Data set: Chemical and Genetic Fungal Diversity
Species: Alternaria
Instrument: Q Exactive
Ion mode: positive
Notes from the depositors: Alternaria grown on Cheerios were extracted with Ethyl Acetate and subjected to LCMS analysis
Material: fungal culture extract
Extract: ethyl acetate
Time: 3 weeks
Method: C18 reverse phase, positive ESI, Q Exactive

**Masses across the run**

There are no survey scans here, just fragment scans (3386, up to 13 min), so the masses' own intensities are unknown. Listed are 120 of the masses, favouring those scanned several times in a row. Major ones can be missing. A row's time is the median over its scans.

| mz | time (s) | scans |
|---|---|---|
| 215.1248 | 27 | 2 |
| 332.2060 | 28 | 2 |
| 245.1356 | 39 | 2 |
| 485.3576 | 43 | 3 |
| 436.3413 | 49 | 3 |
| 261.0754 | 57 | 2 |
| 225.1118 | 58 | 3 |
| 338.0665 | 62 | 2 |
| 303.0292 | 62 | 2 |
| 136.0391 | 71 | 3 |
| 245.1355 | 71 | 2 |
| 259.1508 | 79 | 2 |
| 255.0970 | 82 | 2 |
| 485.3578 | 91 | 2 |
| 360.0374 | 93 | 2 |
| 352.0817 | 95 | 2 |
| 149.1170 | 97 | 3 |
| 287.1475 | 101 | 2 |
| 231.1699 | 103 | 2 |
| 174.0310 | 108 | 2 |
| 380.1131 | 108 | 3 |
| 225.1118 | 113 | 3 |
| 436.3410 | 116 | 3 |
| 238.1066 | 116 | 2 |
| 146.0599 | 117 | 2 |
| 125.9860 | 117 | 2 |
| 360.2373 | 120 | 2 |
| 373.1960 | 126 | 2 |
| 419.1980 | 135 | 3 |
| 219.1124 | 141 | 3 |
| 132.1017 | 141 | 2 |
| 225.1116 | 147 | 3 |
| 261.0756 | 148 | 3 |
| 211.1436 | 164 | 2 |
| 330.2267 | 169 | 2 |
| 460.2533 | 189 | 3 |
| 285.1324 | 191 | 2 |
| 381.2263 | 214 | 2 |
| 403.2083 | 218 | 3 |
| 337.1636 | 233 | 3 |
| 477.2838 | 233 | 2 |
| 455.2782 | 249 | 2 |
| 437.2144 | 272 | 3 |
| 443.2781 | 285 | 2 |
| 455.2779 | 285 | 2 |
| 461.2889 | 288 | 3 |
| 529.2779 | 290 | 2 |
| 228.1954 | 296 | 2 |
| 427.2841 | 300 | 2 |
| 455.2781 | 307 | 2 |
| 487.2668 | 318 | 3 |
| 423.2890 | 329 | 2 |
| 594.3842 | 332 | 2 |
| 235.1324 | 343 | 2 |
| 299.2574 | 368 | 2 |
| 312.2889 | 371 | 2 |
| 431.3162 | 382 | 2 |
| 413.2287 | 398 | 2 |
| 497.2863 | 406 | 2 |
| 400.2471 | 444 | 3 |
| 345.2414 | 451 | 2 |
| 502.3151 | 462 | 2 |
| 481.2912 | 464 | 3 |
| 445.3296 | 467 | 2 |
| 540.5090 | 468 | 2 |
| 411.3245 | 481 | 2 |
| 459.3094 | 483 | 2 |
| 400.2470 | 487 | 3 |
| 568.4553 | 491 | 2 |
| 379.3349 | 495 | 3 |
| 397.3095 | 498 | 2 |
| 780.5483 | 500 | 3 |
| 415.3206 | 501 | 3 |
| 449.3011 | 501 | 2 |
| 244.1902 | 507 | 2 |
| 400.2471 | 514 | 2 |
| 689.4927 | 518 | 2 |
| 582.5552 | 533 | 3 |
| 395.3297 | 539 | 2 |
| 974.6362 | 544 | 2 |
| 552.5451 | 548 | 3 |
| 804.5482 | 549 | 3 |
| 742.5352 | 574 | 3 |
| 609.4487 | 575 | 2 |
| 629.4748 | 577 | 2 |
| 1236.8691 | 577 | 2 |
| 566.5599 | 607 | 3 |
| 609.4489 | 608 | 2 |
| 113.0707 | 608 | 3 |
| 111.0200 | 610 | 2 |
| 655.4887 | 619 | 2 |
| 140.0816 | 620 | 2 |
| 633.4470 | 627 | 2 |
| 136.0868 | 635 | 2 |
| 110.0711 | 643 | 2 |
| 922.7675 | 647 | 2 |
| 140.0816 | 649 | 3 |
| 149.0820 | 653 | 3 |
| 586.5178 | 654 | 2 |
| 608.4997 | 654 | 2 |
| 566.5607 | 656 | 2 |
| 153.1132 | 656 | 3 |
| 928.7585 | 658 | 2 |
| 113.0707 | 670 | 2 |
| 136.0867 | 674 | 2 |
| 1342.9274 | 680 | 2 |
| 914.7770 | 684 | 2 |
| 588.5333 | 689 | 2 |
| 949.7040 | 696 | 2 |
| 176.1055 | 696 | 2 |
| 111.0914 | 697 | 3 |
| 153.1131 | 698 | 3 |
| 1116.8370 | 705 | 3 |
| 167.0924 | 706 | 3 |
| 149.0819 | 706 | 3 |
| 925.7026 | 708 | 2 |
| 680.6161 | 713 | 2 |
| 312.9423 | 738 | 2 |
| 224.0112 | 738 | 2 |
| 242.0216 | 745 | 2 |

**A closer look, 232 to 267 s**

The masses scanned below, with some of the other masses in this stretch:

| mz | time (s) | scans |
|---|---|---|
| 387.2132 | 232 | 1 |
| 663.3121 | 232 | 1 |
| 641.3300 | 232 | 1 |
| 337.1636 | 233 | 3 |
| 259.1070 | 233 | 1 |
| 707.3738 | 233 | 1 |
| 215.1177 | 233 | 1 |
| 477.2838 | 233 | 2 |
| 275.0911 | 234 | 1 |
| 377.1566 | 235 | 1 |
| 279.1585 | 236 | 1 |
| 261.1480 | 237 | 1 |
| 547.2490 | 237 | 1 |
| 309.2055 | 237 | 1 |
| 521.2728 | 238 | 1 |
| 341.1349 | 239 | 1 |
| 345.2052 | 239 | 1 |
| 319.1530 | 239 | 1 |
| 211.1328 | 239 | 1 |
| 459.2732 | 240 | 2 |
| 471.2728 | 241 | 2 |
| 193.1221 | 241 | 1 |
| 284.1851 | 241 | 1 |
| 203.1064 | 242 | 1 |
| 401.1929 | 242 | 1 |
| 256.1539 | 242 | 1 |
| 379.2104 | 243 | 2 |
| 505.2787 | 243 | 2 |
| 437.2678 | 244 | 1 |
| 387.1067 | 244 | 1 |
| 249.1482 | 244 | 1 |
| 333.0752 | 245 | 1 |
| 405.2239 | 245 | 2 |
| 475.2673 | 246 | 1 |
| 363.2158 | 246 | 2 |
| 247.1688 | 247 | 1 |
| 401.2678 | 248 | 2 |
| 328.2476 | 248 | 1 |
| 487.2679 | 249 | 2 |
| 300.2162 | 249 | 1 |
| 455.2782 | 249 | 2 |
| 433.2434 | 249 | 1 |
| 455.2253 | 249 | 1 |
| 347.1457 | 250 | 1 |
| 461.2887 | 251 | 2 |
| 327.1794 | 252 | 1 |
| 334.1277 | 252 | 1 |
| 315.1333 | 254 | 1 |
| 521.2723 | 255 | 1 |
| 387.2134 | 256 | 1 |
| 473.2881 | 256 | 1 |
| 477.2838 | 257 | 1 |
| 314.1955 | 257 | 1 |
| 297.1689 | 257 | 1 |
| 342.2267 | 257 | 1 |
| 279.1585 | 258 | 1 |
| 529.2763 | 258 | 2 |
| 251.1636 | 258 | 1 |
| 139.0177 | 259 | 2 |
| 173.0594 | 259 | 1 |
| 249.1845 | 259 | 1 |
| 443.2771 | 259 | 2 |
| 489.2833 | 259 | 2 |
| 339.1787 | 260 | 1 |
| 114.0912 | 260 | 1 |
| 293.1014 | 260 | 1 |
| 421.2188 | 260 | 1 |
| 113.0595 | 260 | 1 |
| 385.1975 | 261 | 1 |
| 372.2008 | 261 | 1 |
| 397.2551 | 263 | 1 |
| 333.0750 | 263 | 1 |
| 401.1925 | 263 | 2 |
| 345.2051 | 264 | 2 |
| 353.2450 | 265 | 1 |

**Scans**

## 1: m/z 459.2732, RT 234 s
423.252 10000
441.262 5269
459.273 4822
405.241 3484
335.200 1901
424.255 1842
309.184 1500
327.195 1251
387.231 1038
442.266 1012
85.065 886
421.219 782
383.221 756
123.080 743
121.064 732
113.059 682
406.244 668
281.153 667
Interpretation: Assigned ions: 441.262 C27H37O5+, 423.252 C27H35O4+, 405.241 C27H33O3+, 309.184 C21H25O2+. The ion is C27H39O6+. Class: Steroids and steroid derivatives.

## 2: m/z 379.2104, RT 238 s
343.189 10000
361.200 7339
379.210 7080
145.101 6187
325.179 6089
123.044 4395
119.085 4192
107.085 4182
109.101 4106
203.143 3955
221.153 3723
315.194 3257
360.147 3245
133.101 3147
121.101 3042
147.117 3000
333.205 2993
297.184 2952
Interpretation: Fragment formulas: 361.200 C21H29O5+, 343.189 C21H27O4+, 325.179 C21H25O3+, 145.101 C11H13+, 123.044 C7H7O2+, 119.085 C9H11+. C21H31O6+; most likely C21H30O6 as [M+H]+. No structure assigned.

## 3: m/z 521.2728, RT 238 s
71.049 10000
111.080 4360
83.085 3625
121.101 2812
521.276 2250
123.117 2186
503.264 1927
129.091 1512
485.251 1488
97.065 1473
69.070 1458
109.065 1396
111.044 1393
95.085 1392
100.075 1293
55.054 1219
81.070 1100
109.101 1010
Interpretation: Formula only (level 4): ion C28H41O9+; adduct uncertain.

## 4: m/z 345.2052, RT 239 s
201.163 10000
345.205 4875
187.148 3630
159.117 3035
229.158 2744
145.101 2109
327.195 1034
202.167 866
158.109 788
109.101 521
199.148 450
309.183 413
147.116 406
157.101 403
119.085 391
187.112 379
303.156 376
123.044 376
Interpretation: Assigned ions: 201.163 C15H21+, 187.148 C14H19+, 159.117 C12H15+. The ion is C21H29O4+.

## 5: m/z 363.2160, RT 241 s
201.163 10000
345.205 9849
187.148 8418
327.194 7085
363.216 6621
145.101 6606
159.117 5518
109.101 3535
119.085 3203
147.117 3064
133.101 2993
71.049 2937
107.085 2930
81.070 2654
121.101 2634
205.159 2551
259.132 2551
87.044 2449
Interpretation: Fragments: 345.205 C21H29O4+, 201.163 C15H21+. The ion is C21H31O5+.

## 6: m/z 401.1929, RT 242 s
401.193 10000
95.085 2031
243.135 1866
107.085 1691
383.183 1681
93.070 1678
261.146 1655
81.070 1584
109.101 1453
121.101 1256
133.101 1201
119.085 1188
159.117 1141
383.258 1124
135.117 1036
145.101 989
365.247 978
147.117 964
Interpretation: Comes out with scan 2, and together they fit one molecule, C21H30O6, as [M+H]+ there and [M+Na]+ here. The ion is then C21H30NaO6+.

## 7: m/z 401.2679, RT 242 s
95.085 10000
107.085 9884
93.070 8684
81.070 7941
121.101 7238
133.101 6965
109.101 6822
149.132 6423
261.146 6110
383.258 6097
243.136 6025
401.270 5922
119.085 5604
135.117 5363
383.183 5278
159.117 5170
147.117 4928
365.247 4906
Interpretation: Level 3: related to the [M+H]+ ion of terpestacin, CC1=CCC2(C)C(=O)C(=O)C(=C(C)CO)C2CCC(C)C(O)CCC(C)=CCC1, with -H2 (-2.0157 Da). (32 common, 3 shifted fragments) That gives C25H36O4 ([M+H]+). Likely change: two fewer hydrogens (one more ring or double bond). The link is tentative.

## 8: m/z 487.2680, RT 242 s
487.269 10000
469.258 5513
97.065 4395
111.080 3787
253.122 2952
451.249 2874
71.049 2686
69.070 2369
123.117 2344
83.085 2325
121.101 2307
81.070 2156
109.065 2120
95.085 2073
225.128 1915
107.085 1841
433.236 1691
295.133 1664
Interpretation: Assigned ions: 469.258 C28H37O6+, 253.122 C17H17O2+, 111.080 C7H11O+, 97.065 C6H9O+, 71.049 C4H7O+, 69.070 C5H9+. The ion is C28H39O7+.

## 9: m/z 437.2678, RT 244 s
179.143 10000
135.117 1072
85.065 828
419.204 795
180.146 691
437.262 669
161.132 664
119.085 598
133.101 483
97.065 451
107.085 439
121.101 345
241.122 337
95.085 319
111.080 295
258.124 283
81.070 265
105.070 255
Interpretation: Fragments: 179.143 C12H19O+, 161.132 C12H17+, 135.117 C10H15+, 119.085 C9H11+, 97.065 C6H9O+, 85.065 C5H9O+. C28H37O4+; most likely C28H36O4 as [M+H]+. No structure assigned.

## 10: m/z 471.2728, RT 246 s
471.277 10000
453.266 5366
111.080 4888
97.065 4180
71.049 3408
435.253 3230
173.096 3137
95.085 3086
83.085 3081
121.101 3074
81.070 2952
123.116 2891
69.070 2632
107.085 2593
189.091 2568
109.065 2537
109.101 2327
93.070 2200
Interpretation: By mass alone: 111.080 C7H11O+, 97.065 C6H9O+, 95.085 C7H11+, 83.085 C6H11+, 71.049 C4H7O+. No formula scored well. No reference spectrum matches.

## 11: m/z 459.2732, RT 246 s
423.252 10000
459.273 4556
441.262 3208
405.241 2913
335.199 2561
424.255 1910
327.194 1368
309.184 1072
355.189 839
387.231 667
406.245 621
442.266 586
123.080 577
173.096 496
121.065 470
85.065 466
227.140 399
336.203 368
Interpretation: Losses from the precursor: H2O to 441.262, 2 H2O to 423.252, 3 H2O to 405.241. Assigned ions: 441.262 C27H37O5+, 423.252 C27H35O4+, 405.241 C27H33O3+, 327.194 C21H27O3+. C27H39O6+; most likely C27H38O6 as [M+H]+. No structure assigned. Class: Steroids and steroid derivatives.

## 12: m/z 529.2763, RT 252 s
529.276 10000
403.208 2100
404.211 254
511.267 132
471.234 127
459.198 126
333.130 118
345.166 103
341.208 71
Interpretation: Fragments: 511.267 C28H40NaO7+, 403.208 C21H32NaO6+. C28H42NaO8+; most likely C28H42O8 as [M+Na]+. No structure assigned.

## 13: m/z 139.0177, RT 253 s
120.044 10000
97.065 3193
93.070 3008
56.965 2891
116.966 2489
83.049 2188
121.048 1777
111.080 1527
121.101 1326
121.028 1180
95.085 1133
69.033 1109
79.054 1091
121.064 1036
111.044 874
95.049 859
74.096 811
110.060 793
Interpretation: Reads as calcium adduct ion (CaC4H7N2O+). This scan alone may not settle the call.

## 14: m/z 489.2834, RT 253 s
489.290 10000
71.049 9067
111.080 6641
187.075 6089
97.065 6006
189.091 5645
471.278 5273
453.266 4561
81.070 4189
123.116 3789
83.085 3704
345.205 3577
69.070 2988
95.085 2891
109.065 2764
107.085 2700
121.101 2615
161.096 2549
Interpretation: Formula candidates: C28H41O7+ 0.69. If C28H41O7+: fragment formulas: 189.091 C12H13O2+, 187.075 C12H11O2+, 111.080 C7H11O+, 97.065 C6H9O+, 81.070 C6H9+, 71.049 C4H7O+. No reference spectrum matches.

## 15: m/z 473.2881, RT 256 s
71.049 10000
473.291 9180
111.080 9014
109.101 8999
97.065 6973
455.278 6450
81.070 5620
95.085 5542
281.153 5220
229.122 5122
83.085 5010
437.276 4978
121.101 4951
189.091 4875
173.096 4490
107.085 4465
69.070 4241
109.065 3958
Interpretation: Peaks explained: 111.080 C7H11O+, 109.101 C8H13+, 97.065 C6H9O+, 71.049 C4H7O+. The ion is C28H41O6+.

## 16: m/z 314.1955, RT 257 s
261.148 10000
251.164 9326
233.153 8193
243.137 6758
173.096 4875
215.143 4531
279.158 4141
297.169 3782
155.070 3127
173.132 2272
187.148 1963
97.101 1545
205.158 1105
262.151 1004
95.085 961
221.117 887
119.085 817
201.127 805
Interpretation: Fragment formulas: 261.148 C16H21O3+, 251.164 C15H23O3+, 233.153 C15H21O2+. C16H28NO5+; most likely C16H24O5 as [M+NH4]+. No structure assigned.

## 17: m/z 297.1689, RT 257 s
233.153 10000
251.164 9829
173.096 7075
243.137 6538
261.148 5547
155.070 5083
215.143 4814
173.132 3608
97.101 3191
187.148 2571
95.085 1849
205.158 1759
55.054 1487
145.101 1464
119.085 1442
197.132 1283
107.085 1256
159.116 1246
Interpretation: Comes out with scan 16, and together they fit one molecule, C16H24O5, as [M+NH4]+ there and [M+H]+ here. So this ion is probably C16H25O5+.

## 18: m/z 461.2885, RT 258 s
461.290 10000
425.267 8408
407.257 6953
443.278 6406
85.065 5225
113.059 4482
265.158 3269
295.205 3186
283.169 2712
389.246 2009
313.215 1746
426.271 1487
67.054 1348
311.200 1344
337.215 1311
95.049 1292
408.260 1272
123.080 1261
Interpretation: Fragment formulas: 443.278 C27H39O5+, 425.267 C27H37O4+, 407.257 C27H35O3+. The ion is C27H41O6+.

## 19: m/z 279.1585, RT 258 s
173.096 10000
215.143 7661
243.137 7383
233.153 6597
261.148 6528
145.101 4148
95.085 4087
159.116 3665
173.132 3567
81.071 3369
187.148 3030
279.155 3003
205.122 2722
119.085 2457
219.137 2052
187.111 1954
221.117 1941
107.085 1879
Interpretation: Appears at about the same time as scan 16, and the two masses fit one molecule, C16H24O5, as [M+NH4]+ there and [M+H-H2O]+ here. So this ion is probably C16H23O4+.

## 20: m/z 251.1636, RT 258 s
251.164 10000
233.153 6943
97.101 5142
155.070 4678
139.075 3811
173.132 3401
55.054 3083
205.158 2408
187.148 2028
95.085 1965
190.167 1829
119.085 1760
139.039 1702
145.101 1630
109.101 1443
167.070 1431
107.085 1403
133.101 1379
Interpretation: Assigned ions: 233.153 C15H21O2+, 173.132 C13H17+, 155.070 C8H11O3+, 139.075 C8H11O2+, 97.101 C7H13+, 55.054 C4H7+. The ion is C15H23O3+.

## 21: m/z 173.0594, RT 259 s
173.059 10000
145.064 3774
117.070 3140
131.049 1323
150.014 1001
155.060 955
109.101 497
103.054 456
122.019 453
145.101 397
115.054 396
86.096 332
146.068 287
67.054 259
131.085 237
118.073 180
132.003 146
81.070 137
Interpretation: The ion is C11H9O2+.

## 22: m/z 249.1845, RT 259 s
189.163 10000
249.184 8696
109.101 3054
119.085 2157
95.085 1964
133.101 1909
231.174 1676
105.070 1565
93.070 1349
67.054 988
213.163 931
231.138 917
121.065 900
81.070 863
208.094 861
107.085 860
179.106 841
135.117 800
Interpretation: Assigned ions: 189.163 C14H21+, 119.085 C9H11+, 109.101 C8H13+, 95.085 C7H11+. The ion is C16H25O2+.

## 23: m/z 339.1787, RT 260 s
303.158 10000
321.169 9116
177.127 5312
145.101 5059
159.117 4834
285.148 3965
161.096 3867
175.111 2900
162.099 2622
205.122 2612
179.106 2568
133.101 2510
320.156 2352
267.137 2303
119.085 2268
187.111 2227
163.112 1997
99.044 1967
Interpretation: Fragment formulas: 321.169 C18H25O5+, 303.158 C18H23O4+, 285.148 C18H21O3+, 177.127 C12H17O+, 159.117 C12H15+, 145.101 C11H13+. Ion formula probably C18H27O6+.

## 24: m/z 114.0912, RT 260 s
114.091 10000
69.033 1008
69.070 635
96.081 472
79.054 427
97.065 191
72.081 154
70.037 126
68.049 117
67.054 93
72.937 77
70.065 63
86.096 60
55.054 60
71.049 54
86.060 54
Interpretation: The ion is C6H12NO+.

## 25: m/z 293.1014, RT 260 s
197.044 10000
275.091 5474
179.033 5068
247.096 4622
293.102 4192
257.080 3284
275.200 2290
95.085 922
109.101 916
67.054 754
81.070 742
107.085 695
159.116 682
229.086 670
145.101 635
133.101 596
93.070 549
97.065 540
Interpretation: Assigned product ions: 275.091 C15H15O5+, 197.044 C9H9O5+. C15H17O6+; most likely C15H16O6 as [M+H]+. No structure assigned.

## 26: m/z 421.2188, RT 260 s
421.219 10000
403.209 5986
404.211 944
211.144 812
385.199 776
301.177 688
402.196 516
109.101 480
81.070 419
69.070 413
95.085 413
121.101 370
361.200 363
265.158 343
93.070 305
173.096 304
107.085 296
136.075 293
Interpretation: Assigned product ions: 403.209 C21H32NaO6+, 301.177 C17H26NaO3+, 109.101 C8H13+, 81.070 C6H9+. C21H34NaO7+; most likely C21H34O7 as [M+Na]+. No structure assigned.

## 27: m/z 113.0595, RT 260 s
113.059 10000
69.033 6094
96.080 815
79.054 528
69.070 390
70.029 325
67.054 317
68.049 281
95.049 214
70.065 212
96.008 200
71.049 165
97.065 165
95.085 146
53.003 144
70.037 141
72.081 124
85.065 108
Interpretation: Assigned ions: 69.070 C5H9+, 69.033 C4H5O+. [M+H-H2O]+ of C6H10O3; best candidate, uncertain: (Hydroxyethyl)methacrylate, C=C(C)C(=O)OCCO.
Possible structures for C6H10O3 [M+H-H2O]+ (probability): 67% (Hydroxyethyl)methacrylate, C=C(C)C(=O)OCCO; 33% something else

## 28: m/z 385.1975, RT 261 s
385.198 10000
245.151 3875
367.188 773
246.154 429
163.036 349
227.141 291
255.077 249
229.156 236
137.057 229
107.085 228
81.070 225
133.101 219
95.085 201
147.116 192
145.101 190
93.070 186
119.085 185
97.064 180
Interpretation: Assigned product ions: 367.188 C21H28NaO4+, 245.151 C14H22NaO2+, 227.141 C14H20NaO+, 163.036 C7H8NaO3+. C21H30NaO5+; most likely C21H30O5 as [M+Na]+. No structure assigned.

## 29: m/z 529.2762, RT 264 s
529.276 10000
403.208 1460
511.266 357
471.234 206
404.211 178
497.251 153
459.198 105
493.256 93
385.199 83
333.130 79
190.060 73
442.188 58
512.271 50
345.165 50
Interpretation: Losses from the precursor: H2O to 511.266, CH4O to 497.251. Fragment formulas: 511.266 C28H40NaO7+, 497.251 C27H38NaO7+, 471.234 C25H36NaO7+, 403.208 C21H32NaO6+. C28H42NaO8+; most likely C28H42O8 as [M+Na]+. No structure assigned.

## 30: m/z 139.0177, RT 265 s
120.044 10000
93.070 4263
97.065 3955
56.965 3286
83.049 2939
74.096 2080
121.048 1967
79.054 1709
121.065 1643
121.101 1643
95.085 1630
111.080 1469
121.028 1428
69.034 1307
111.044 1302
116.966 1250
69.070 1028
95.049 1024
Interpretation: Reads as calcium adduct ion (CaC4H7N2O+). This scan alone may not settle the call.

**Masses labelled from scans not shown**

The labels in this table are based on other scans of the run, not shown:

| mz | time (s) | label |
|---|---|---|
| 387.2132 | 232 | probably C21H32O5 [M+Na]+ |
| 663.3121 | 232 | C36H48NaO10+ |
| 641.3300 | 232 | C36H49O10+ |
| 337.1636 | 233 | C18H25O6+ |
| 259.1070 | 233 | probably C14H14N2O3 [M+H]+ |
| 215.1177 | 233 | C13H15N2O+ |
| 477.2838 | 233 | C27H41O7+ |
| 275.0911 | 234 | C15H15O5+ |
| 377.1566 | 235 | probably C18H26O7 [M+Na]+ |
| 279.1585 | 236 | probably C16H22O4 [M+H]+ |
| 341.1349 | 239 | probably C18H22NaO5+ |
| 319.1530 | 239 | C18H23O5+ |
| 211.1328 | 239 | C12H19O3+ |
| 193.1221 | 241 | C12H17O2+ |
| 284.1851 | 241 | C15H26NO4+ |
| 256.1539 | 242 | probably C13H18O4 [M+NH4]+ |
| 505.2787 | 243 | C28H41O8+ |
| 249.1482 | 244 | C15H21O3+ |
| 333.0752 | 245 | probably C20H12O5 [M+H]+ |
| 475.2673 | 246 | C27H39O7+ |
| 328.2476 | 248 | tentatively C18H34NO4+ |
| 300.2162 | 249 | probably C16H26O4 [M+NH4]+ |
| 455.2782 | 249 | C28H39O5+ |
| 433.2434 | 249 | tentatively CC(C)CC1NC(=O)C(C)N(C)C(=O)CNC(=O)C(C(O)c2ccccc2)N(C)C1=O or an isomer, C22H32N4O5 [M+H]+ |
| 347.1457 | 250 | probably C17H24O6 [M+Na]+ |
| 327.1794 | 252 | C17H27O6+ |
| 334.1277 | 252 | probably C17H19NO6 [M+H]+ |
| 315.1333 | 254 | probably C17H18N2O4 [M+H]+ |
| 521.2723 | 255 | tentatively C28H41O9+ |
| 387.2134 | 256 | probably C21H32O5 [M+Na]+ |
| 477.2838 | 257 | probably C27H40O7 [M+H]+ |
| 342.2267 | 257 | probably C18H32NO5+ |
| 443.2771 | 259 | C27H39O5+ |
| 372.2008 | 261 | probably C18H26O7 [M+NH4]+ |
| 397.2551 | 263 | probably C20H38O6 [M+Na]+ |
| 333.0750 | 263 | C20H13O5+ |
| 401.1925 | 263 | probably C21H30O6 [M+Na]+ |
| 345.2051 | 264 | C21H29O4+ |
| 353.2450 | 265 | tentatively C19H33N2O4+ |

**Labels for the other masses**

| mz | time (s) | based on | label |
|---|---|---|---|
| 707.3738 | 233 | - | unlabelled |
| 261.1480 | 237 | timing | probably [M+H-H2O]+ of the molecule that gives 279.1585 (C16H22O4) |
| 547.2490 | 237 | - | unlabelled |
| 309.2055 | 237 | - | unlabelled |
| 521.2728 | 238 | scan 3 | C28H41O9+ |
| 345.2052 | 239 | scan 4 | C21H29O4+ |
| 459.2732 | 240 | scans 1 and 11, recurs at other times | probably C27H38O6 [M+H]+ (perhaps background, or a peak's tail) |
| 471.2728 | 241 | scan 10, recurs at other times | unlabelled (perhaps background, or a peak's tail) |
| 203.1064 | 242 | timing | probably [M+H-2H2O]+ of the molecule that gives 256.1539 (C13H18O4) |
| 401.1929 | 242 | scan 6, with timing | probably [M+Na]+ of the molecule that gives 379.2104 (C21H30O6) |
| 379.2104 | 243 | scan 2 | probably C21H30O6 [M+H]+ |
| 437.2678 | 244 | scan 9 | probably C28H36O4 [M+H]+ |
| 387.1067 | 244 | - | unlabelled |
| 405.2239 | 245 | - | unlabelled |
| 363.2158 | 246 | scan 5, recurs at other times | C21H31O5+ (perhaps background, or a peak's tail) |
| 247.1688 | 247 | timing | probably [M+H-2H2O]+ of the molecule that gives 300.2162 (C16H26O4) |
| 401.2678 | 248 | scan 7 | probably C25H36O4 [M+H]+ |
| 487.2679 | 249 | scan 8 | C28H39O7+ |
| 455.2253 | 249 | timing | probably [M+Na]+ of the molecule that gives 433.2434 (C22H32N4O5) |
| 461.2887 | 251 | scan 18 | C27H41O6+ |
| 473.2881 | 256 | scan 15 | C28H41O6+ |
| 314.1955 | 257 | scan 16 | probably C16H24O5 [M+NH4]+ |
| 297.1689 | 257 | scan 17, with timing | probably [M+H]+ of the molecule that gives 314.1955 (C16H24O5) |
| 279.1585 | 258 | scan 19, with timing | probably [M+H-H2O]+ of the molecule that gives 314.1955 (C16H24O5) |
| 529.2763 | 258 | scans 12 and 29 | probably C28H42O8 [M+Na]+ |
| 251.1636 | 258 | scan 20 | C15H23O3+ |
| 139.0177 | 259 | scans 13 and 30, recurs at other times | probably a calcium adduct ion (perhaps background, or a peak's tail) |
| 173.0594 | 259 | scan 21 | C11H9O2+ |
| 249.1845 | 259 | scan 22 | C16H25O2+ |
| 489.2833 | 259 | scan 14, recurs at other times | unlabelled (perhaps background, or a peak's tail) |
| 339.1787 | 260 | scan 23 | tentatively C18H27O6+ |
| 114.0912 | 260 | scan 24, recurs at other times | C6H12NO+ (perhaps background, or a peak's tail) |
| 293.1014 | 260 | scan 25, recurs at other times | probably C15H16O6 [M+H]+ (perhaps background, or a peak's tail) |
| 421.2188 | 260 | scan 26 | probably C21H34O7 [M+Na]+ |
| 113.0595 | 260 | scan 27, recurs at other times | tentatively (Hydroxyethyl)methacrylate, C6H10O3 [M+H-H2O]+, usually a lab contaminant (perhaps background, or a peak's tail) |
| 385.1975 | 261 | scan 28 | probably C21H30O5 [M+Na]+ |

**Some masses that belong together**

- At 236 s, 2 masses probably come from one molecule, C16H22O4: 279.1585 [M+H]+ and 261.1480 [M+H-H2O]+.
- At 242 s, 2 masses probably come from one molecule, C13H18O4: 256.1539 [M+NH4]+ and 203.1064 [M+H-2H2O]+.
- At 243 s, 2 masses probably come from one molecule, C21H30O6: 379.2104 [M+H]+ and 401.1929 [M+Na]+.
- At 249 s, 2 masses probably come from one molecule, C16H26O4: 300.2162 [M+NH4]+ and 247.1688 [M+H-2H2O]+.
- At 249 s, 2 masses probably come from one molecule, tentatively CC(C)CC1NC(=O)C(C)N(C)C(=O)CNC(=O)C(C(O)c2ccccc2)N(C)C1=O or an isomer (C22H32N4O5): 433.2434 [M+H]+ and 455.2253 [M+Na]+.
- At 257 s, 3 masses probably come from one molecule, C16H24O5: 314.1955 [M+NH4]+, 297.1689 [M+H]+ and 279.1585 [M+H-H2O]+.